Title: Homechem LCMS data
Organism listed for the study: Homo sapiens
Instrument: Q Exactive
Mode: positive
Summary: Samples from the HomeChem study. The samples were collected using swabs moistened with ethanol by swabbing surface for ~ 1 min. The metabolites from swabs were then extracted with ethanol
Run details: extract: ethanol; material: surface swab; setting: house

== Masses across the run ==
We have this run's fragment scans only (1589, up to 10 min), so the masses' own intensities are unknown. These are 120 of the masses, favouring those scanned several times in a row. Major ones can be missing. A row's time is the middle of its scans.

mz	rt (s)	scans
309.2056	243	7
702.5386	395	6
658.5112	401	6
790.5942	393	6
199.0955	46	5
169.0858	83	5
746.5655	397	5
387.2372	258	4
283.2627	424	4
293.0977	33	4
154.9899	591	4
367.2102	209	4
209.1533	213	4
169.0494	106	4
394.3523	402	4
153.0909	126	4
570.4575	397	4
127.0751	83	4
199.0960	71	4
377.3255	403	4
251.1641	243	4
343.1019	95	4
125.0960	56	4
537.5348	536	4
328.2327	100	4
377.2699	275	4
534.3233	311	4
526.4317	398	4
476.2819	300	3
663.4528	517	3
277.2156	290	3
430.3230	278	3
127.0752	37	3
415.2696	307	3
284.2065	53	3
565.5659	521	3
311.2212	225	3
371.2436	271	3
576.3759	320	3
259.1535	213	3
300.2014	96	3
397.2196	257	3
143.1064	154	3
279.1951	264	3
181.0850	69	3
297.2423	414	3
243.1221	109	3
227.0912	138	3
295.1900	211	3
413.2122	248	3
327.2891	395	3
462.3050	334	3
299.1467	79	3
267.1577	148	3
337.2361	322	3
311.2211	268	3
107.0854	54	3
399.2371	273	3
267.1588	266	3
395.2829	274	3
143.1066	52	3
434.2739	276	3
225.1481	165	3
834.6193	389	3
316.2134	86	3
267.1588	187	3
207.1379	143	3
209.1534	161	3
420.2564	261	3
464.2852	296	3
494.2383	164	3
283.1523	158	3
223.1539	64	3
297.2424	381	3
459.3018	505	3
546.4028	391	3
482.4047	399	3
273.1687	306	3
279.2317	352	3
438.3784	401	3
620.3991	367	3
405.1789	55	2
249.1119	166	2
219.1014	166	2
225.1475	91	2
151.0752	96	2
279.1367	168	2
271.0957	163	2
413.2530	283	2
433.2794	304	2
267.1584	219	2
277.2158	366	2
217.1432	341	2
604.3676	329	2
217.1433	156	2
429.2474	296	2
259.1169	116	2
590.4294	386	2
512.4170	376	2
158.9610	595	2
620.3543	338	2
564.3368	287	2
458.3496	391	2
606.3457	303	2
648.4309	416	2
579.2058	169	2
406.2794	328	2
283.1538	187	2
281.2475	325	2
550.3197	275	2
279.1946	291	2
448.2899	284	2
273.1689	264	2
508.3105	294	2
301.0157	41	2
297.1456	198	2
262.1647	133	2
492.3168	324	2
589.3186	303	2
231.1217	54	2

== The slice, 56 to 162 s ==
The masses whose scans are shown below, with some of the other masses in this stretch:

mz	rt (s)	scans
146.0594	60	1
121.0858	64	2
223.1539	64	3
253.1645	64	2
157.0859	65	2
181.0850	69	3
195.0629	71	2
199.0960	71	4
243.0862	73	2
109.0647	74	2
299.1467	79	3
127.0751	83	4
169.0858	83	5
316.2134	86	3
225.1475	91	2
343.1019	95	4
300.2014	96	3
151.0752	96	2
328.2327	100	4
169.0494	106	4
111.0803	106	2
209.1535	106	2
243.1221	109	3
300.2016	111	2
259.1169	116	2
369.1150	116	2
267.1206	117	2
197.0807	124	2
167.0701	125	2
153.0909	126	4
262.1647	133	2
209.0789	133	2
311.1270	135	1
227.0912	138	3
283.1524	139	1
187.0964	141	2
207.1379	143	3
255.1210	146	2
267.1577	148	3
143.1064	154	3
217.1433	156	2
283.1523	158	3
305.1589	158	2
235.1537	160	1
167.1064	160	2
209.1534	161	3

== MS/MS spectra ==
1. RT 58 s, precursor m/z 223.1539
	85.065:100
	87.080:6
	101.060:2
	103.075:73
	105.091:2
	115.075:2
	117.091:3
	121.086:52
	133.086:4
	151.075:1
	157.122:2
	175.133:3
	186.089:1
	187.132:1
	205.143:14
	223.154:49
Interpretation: Tentatively CC(CO)(CO)COCC(C)(CO)CO (C10H22O5, [M+H]+).
Assigned peaks: 85.065 = C5H9O+; 87.080 = C5H11O+ (C5H12O4 lost); 103.075 = C5H11O2+ (C5H12O3 lost); 133.086 = C6H13O3+ (C4H10O2 lost); 205.143 = C10H21O4+ (H2O lost); 223.154 = precursor
Possible structures for C10H22O5 [M+H]+ (probability): CC(CO)(CO)COCC(C)(CO)CO: 0.53; CCC(O)(CO)COCC(O)(CC)CO: 0.05; other: 0.42

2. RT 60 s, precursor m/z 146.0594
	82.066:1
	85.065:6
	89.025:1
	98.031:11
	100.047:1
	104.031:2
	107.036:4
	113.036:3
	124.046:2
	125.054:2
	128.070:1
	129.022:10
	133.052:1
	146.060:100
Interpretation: Fragments with one fitting formula: 82.066 C5H8N+.

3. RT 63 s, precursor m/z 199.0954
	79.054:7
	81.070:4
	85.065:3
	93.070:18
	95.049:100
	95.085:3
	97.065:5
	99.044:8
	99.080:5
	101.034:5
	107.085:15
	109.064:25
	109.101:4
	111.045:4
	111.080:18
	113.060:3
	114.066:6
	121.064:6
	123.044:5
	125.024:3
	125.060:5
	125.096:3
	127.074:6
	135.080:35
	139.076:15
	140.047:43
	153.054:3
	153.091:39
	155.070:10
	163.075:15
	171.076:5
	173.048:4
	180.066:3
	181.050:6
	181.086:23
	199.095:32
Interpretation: C10H15O4+; most likely C10H14O4 as [M+H]+. No structure assigned. A better scan would help confirm this.
Assigned peaks: 79.054 = C6H7+ (C4H8O4 lost); 81.070 = C6H9+ (C4H6O4 lost); 93.070 = C7H9+ (C3H6O4 lost); 95.049 = C6H7O+ (C4H8O3 lost); 97.065 = C6H9O+ (C4H6O3 lost); 99.044 = C5H7O2+ (C5H8O2 lost); 99.080 = C6H11O+ (C4H4O3 lost); 107.085 = C8H11+ (C2H4O4 lost); 109.064 = C7H9O+ (C3H6O3 lost); 109.101 = C8H13+ (C2H2O4 lost); 111.080 = C7H11O+ (C3H4O3 lost); 121.064 = C8H9O+ (C2H6O3 lost); 123.044 = C7H7O2+ (C3H8O2 lost); 125.060 = C7H9O2+ (C3H6O2 lost); 139.076 = C8H11O2+ (C2H4O2 lost); 140.047 = C7H8O3+•; 153.091 = C9H13O2+ (CH2O2 lost); 155.070 = C8H11O3+ (C2H4O lost); 163.075 = C10H11O2+ (2 H2O lost); 181.086 = C10H13O3+ (H2O lost); 199.095 = precursor

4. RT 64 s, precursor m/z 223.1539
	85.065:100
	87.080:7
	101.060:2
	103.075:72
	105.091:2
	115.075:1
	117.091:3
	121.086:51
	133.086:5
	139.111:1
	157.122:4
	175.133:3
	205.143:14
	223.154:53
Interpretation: Tentatively CC(CO)(CO)COCC(C)(CO)CO (C10H22O5, [M+H]+).
Assigned peaks: 85.065 = C5H9O+; 87.080 = C5H11O+ (C5H12O4 lost); 103.075 = C5H11O2+ (C5H12O3 lost); 133.086 = C6H13O3+ (C4H10O2 lost); 205.143 = C10H21O4+ (H2O lost); 223.154 = precursor
Possible structures for C10H22O5 [M+H]+ (probability): CC(CO)(CO)COCC(C)(CO)CO: 0.53; CCC(O)(CO)COCC(O)(CC)CO: 0.05; other: 0.42

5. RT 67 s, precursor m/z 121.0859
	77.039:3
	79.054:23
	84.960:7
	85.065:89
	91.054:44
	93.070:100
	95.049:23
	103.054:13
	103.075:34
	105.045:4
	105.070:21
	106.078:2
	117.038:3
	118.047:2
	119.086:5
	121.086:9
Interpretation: The ion is C5H13O3+. Possibly formed in the source.

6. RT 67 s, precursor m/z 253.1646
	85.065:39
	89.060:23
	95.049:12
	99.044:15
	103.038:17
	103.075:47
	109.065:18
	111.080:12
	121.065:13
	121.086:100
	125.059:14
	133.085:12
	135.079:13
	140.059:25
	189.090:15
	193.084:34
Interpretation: C11H25O6+; most likely C11H24O6 as [M+H]+. No structure assigned.
Assigned peaks: 85.065 = C5H9O+; 89.060 = C4H9O2+ (C7H16O4 lost); 95.049 = C6H7O+; 99.044 = C5H7O2+; 103.038 = C4H7O3+; 103.075 = C5H11O2+ (C6H14O4 lost); 109.065 = C7H9O+; 111.080 = C7H11O+; 121.065 = C8H9O+; 125.059 = C7H9O2+; 133.085 = C6H13O3+ (C5H12O3 lost)
Possible structures for C11H24O6 [M+H]+ (probability): CC(CO)(CO)COCOCC(C)(CO)CO: 0.24; COCC(CO)(CO)COCC(C)(CO)CO (in silico): 0.03; other: 0.73

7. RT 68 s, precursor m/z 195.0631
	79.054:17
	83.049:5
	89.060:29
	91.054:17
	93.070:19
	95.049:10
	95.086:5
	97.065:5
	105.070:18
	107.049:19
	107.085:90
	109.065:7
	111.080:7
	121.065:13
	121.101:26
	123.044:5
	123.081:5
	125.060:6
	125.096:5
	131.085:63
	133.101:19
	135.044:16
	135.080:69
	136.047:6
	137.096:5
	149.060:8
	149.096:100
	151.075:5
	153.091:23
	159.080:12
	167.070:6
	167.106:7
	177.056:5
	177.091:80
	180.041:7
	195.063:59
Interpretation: Tentative composition C8H12NaO4+.

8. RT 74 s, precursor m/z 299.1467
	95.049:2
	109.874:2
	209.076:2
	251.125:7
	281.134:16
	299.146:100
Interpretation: C13H24NaO6+; most likely C13H24O6 as [M+Na]+. No structure assigned.
Assigned peaks: 95.049 = C6H7O+; 251.125 = C12H20NaO4+ (CH4O2 lost); 281.134 = C13H22NaO5+ (H2O lost); 299.146 = precursor

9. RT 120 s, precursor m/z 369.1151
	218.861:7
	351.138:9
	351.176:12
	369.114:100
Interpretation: The ion is C15H22NaO9+. A better scan would help confirm this.

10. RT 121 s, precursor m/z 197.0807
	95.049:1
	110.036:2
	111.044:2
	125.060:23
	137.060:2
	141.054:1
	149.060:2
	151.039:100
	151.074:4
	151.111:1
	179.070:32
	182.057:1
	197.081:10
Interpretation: Tentatively beta-Hydroxypropiovanillone, COc1cc(C(=O)CCO)ccc1O (C10H12O4, [M+H]+). Likely class: Organooxygen compounds.
Assigned peaks: 125.060 = C7H9O2+ (C3H4O2 lost); 151.039 = C8H7O3+ (C2H6O lost); 179.070 = C10H11O3+ (H2O lost); 197.081 = precursor
Possible structures for C10H12O4 [M+H]+ (probability): beta-Hydroxypropiovanillone, COc1cc(C(=O)CCO)ccc1O: 0.59; 3-hydroxy-1-(3-hydroxy-4-methoxyphenyl)propan-1-one, COc1ccc(C(=O)CCO)cc1O: 0.03; other: 0.38

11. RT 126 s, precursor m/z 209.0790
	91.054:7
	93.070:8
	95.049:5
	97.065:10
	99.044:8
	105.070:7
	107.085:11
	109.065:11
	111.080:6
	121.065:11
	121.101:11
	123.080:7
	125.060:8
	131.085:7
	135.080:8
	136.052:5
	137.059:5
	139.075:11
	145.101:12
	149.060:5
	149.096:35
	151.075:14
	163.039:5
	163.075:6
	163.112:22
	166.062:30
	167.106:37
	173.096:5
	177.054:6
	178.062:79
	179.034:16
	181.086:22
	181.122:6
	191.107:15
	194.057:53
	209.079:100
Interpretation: Fragments with one fitting formula: 149.096 C10H13O+, 131.085 C10H11+, 125.060 C7H9O2+, 121.065 C8H9O+, 111.080 C7H11O+, 109.065 C7H9O+, 107.085 C8H11+, 105.070 C8H9+, 99.044 C5H7O2+, 97.065 C6H9O+, 95.049 C6H7O+, 93.070 C7H9+, 91.054 C7H7+.

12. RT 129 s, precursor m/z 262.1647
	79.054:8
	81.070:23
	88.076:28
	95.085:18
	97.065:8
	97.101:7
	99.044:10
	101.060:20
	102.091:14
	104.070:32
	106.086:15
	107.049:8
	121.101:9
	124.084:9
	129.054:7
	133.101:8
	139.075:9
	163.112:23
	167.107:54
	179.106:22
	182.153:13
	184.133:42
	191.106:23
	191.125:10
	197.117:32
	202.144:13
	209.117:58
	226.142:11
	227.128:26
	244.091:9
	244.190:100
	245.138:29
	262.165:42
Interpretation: The ion is C12H24NO5+.
Assigned peaks: 79.054 = C6H7+; 81.070 = C6H9+ (C6H15NO5 lost); 95.085 = C7H11+ (C5H13NO5 lost); 97.065 = C6H9O+ (C6H15NO4 lost); 97.101 = C7H13+ (C5H11NO5 lost); 99.044 = C5H7O2+ (C7H17NO3 lost); 101.060 = C5H9O2+ (C7H15NO3 lost); 107.049 = C7H7O+; 129.054 = C6H9O3+ (C6H15NO2 lost); 133.101 = C10H13+; 139.075 = C8H11O2+; 163.112 = C11H15O+; 167.107 = C10H15O2+; 179.106 = C11H15O2+; 182.153 = C11H20NO+ (CH4O4 lost); 184.133 = C10H18NO2+ (C2H6O3 lost); 191.106 = C12H15O2+; 197.117 = C11H17O3+; 202.144 = C10H20NO3+ (C2H4O2 lost); 209.117 = C12H17O3+ (2 H2O + NH3 lost); 226.142 = C12H20NO3+ (2 H2O lost); 227.128 = C12H19O4+ (H2O + NH3 lost); 245.138 = C12H21O5+ (NH3 lost); 262.165 = precursor

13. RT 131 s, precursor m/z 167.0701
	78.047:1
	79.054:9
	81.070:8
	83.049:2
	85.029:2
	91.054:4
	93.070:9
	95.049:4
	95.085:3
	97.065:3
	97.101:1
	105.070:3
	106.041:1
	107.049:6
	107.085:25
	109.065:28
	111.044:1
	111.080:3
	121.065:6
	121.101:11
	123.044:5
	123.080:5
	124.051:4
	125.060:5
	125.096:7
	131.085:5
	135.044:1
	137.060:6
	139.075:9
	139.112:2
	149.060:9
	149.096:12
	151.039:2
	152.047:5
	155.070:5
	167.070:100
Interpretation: C9H11O3+; most likely C9H10O3 as [M+H]+. No structure assigned.
Assigned peaks: 79.054 = C6H7+ (C3H4O3 lost); 81.070 = C6H9+ (C3H2O3 lost); 83.049 = C5H7O+ (C4H4O2 lost); 85.029 = C4H5O2+ (C5H6O lost); 91.054 = C7H7+ (C2H4O3 lost); 93.070 = C7H9+ (C2H2O3 lost); 95.049 = C6H7O+ (C3H4O2 lost); 95.085 = C7H11+ (C2O3 lost); 97.065 = C6H9O+ (C3H2O2 lost); 105.070 = C8H9+ (CH2O3 lost); 107.049 = C7H7O+ (C2H4O2 lost); 109.065 = C7H9O+ (C2H2O2 lost); 111.044 = C6H7O2+ (C3H4O lost); 111.080 = C7H11O+ (C2O2 lost); 121.065 = C8H9O+ (CH2O2 lost); 123.044 = C7H7O2+ (C2H4O lost); 124.051 = C7H8O2+•; 125.060 = C7H9O2+ (C2H2O lost); 135.044 = C8H7O2+ (CH4O lost); 137.060 = C8H9O2+ (CH2O lost); 139.075 = C8H11O2+ (CO lost); 149.060 = C9H9O2+ (H2O lost); 151.039 = C8H7O3+ (CH4 lost); 152.047 = C8H8O3+•; 167.070 = precursor

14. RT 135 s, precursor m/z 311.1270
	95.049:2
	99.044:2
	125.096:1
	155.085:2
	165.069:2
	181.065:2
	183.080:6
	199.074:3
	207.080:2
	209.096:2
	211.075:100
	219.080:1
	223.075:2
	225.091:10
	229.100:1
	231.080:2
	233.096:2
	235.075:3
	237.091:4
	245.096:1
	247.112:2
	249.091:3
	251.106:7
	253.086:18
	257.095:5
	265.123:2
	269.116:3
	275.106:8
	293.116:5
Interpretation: C19H19O4+; most likely C19H18O4 as [M+H]+. No structure assigned.
Assigned peaks: 183.080 = C13H11O+ (C6H8O3 lost); 211.075 = C14H11O2+ (C5H8O2 lost); 225.091 = C15H13O2+ (C4H6O2 lost); 251.106 = C17H15O2+ (C2H4O2 lost); 253.086 = C16H13O3+ (C3H6O lost); 257.095 = C19H13O+ (3 H2O lost); 275.106 = C19H15O2+ (2 H2O lost); 293.116 = C19H17O3+ (H2O lost)
Possible structures for C19H18O4 [M+H]+ (probability): O=C1CCc2ccc(O)c(c2)-c2cc(ccc2O)CCC(=O)C1 (in silico): 0.11; O=C1C=CC(O)Cc2ccc(O)c(c2)-c2cc(ccc2O)CC1: 0.06; other: 0.83

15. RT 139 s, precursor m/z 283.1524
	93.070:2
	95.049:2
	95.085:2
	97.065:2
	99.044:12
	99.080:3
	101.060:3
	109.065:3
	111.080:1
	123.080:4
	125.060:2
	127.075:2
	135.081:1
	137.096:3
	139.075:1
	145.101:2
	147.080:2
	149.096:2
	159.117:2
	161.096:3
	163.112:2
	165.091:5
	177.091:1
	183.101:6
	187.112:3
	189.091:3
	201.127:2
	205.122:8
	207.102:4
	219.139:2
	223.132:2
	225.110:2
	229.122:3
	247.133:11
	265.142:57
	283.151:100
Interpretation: Tentative composition C13H24NaO5+. A better scan would help confirm this.

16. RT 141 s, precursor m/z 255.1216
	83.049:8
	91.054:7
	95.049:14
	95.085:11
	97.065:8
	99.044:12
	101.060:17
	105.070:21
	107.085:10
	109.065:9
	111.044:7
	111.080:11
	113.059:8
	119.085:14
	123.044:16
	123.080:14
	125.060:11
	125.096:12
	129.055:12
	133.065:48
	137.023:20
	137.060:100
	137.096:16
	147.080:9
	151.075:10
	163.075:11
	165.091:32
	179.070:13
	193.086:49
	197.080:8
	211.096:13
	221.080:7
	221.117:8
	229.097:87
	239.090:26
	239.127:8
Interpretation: Tentative composition C13H19O5+. A better scan would help confirm this.
Assigned peaks: 83.049 = C5H7O+ (C8H12O4 lost); 91.054 = C7H7+ (C6H12O5 lost); 95.049 = C6H7O+ (C7H12O4 lost); 95.085 = C7H11+ (C6H8O5 lost); 97.065 = C6H9O+ (C7H10O4 lost); 99.044 = C5H7O2+ (C8H12O3 lost); 101.060 = C5H9O2+ (C8H10O3 lost); 105.070 = C8H9+ (C5H10O5 lost); 107.085 = C8H11+ (C5H8O5 lost); 109.065 = C7H9O+ (C6H10O4 lost); 111.044 = C6H7O2+ (C7H12O3 lost); 111.080 = C7H11O+ (C6H8O4 lost); 113.059 = C6H9O2+ (C7H10O3 lost); 119.085 = C9H11+ (C4H8O5 lost); 123.044 = C7H7O2+ (C6H12O3 lost); 125.060 = C7H9O2+ (C6H10O3 lost); 129.055 = C6H9O3+ (C7H10O2 lost); 133.065 = C9H9O+ (C4H10O4 lost); 137.023 = C7H5O3+ (C6H14O2 lost); 137.060 = C8H9O2+ (C5H10O3 lost); 137.096 = C9H13O+ (C4H6O4 lost); 147.080 = C10H11O+ (C3H8O4 lost); 151.075 = C9H11O2+ (C4H8O3 lost); 163.075 = C10H11O2+ (C3H8O3 lost); 165.091 = C10H13O2+ (C3H6O3 lost); 179.070 = C10H11O3+ (C3H8O2 lost); 193.086 = C11H13O3+ (C2H6O2 lost); 197.080 = C10H13O4+ (C3H6O lost); 211.096 = C11H15O4+ (C2H4O lost); 221.080 = C12H13O4+

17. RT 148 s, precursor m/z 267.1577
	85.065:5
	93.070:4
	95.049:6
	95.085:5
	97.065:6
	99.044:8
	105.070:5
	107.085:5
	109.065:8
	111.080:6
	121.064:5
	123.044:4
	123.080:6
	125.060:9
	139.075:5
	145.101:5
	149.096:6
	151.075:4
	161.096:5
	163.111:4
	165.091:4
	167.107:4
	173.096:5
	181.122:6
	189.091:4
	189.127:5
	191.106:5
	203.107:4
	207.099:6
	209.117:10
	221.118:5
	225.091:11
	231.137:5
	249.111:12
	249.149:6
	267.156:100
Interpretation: Precursor loses 2 H2O to 231.137. Fragments with one fitting formula: 149.096 C10H13O+, 145.101 C11H13+, 125.060 C7H9O2+, 123.044 C7H7O2+, 111.080 C7H11O+, 109.065 C7H9O+, 107.085 C8H11+, 105.070 C8H9+, 99.044 C5H7O2+, 97.065 C6H9O+, 95.085 C7H11+, 95.049 C6H7O+, 93.070 C7H9+, 85.065 C5H9O+.

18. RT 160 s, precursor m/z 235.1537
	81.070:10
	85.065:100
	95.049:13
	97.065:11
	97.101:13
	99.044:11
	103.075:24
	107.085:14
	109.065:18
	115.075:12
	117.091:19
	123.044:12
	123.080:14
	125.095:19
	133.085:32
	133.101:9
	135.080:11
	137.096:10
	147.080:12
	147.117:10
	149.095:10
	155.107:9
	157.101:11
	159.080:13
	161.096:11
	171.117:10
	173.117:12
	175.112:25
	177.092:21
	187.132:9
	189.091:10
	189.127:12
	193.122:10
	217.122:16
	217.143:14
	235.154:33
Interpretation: The ion is C11H23O5+.
Assigned peaks: 81.070 = C6H9+; 85.065 = C5H9O+ (C6H14O4 lost); 95.049 = C6H7O+; 97.065 = C6H9O+; 97.101 = C7H13+ (C4H10O5 lost); 99.044 = C5H7O2+; 103.075 = C5H11O2+ (C6H12O3 lost); 107.085 = C8H11+; 109.065 = C7H9O+; 115.075 = C6H11O2+ (C5H12O3 lost); 117.091 = C6H13O2+ (C5H10O3 lost); 123.044 = C7H7O2+; 133.085 = C6H13O3+ (C5H10O2 lost); 133.101 = C10H13+; 137.096 = C9H13O+; 147.080 = C10H11O+; 149.095 = C10H13O+; 155.107 = C9H15O2+; 173.117 = C9H17O3+ (C2H6O2 lost); 187.132 = C10H19O3+ (CH4O2 lost); 217.143 = C11H21O4+ (H2O lost); 235.154 = precursor

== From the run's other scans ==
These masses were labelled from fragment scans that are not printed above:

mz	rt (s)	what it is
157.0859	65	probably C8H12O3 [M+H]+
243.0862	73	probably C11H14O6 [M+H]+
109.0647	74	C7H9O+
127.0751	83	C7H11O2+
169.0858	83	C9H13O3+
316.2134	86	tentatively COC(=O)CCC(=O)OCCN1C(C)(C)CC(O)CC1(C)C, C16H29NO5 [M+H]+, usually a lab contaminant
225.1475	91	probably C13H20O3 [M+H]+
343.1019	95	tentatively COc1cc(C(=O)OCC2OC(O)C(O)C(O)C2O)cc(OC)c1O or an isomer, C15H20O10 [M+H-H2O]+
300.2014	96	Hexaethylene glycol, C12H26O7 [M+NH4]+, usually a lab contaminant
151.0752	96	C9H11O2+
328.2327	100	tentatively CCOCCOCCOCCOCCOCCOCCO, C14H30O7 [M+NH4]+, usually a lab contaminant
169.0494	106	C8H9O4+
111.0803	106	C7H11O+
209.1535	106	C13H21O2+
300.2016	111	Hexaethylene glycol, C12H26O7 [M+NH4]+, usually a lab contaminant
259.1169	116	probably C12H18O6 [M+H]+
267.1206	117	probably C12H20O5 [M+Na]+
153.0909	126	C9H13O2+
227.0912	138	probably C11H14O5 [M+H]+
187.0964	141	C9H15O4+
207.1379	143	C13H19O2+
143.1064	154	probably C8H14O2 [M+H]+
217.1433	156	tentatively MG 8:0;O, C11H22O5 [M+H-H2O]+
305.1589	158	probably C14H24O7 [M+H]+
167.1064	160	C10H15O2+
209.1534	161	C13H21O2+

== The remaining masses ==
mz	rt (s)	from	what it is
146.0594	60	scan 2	no label
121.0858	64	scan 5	probably C5H13O3+
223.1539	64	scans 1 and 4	tentatively CC(CO)(CO)COCC(C)(CO)CO, C10H22O5 [M+H]+
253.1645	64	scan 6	probably C11H24O6 [M+H]+
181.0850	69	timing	probably [M+H-H2O]+ of the molecule that gives 199.0960 (C10H14O4)
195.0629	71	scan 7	tentatively C8H12NaO4+
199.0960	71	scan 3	probably C10H14O4 [M+H]+
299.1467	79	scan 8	probably C13H24O6 [M+Na]+
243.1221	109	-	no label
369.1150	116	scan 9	probably C15H22NaO9+
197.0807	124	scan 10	tentatively beta-Hydroxypropiovanillone, C10H12O4 [M+H]+
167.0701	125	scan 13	probably C9H10O3 [M+H]+
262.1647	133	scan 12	C12H24NO5+
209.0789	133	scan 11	no label
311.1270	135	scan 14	probably C19H18O4 [M+H]+
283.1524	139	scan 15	tentatively C13H24NaO5+
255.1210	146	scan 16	tentatively C13H19O5+
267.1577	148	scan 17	no label
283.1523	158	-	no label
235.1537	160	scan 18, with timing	probably [M+H]+ of the molecule that gives 217.1433 (tentatively MG 8:0;O)

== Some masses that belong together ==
- At 71 s, 2 masses probably come from one molecule, C10H14O4: 199.0960 [M+H]+ and 181.0850 [M+H-H2O]+.
- At 156 s, 2 masses probably come from one molecule, tentatively MG 8:0;O (C11H22O5): 217.1433 [M+H-H2O]+ and 235.1537 [M+H]+.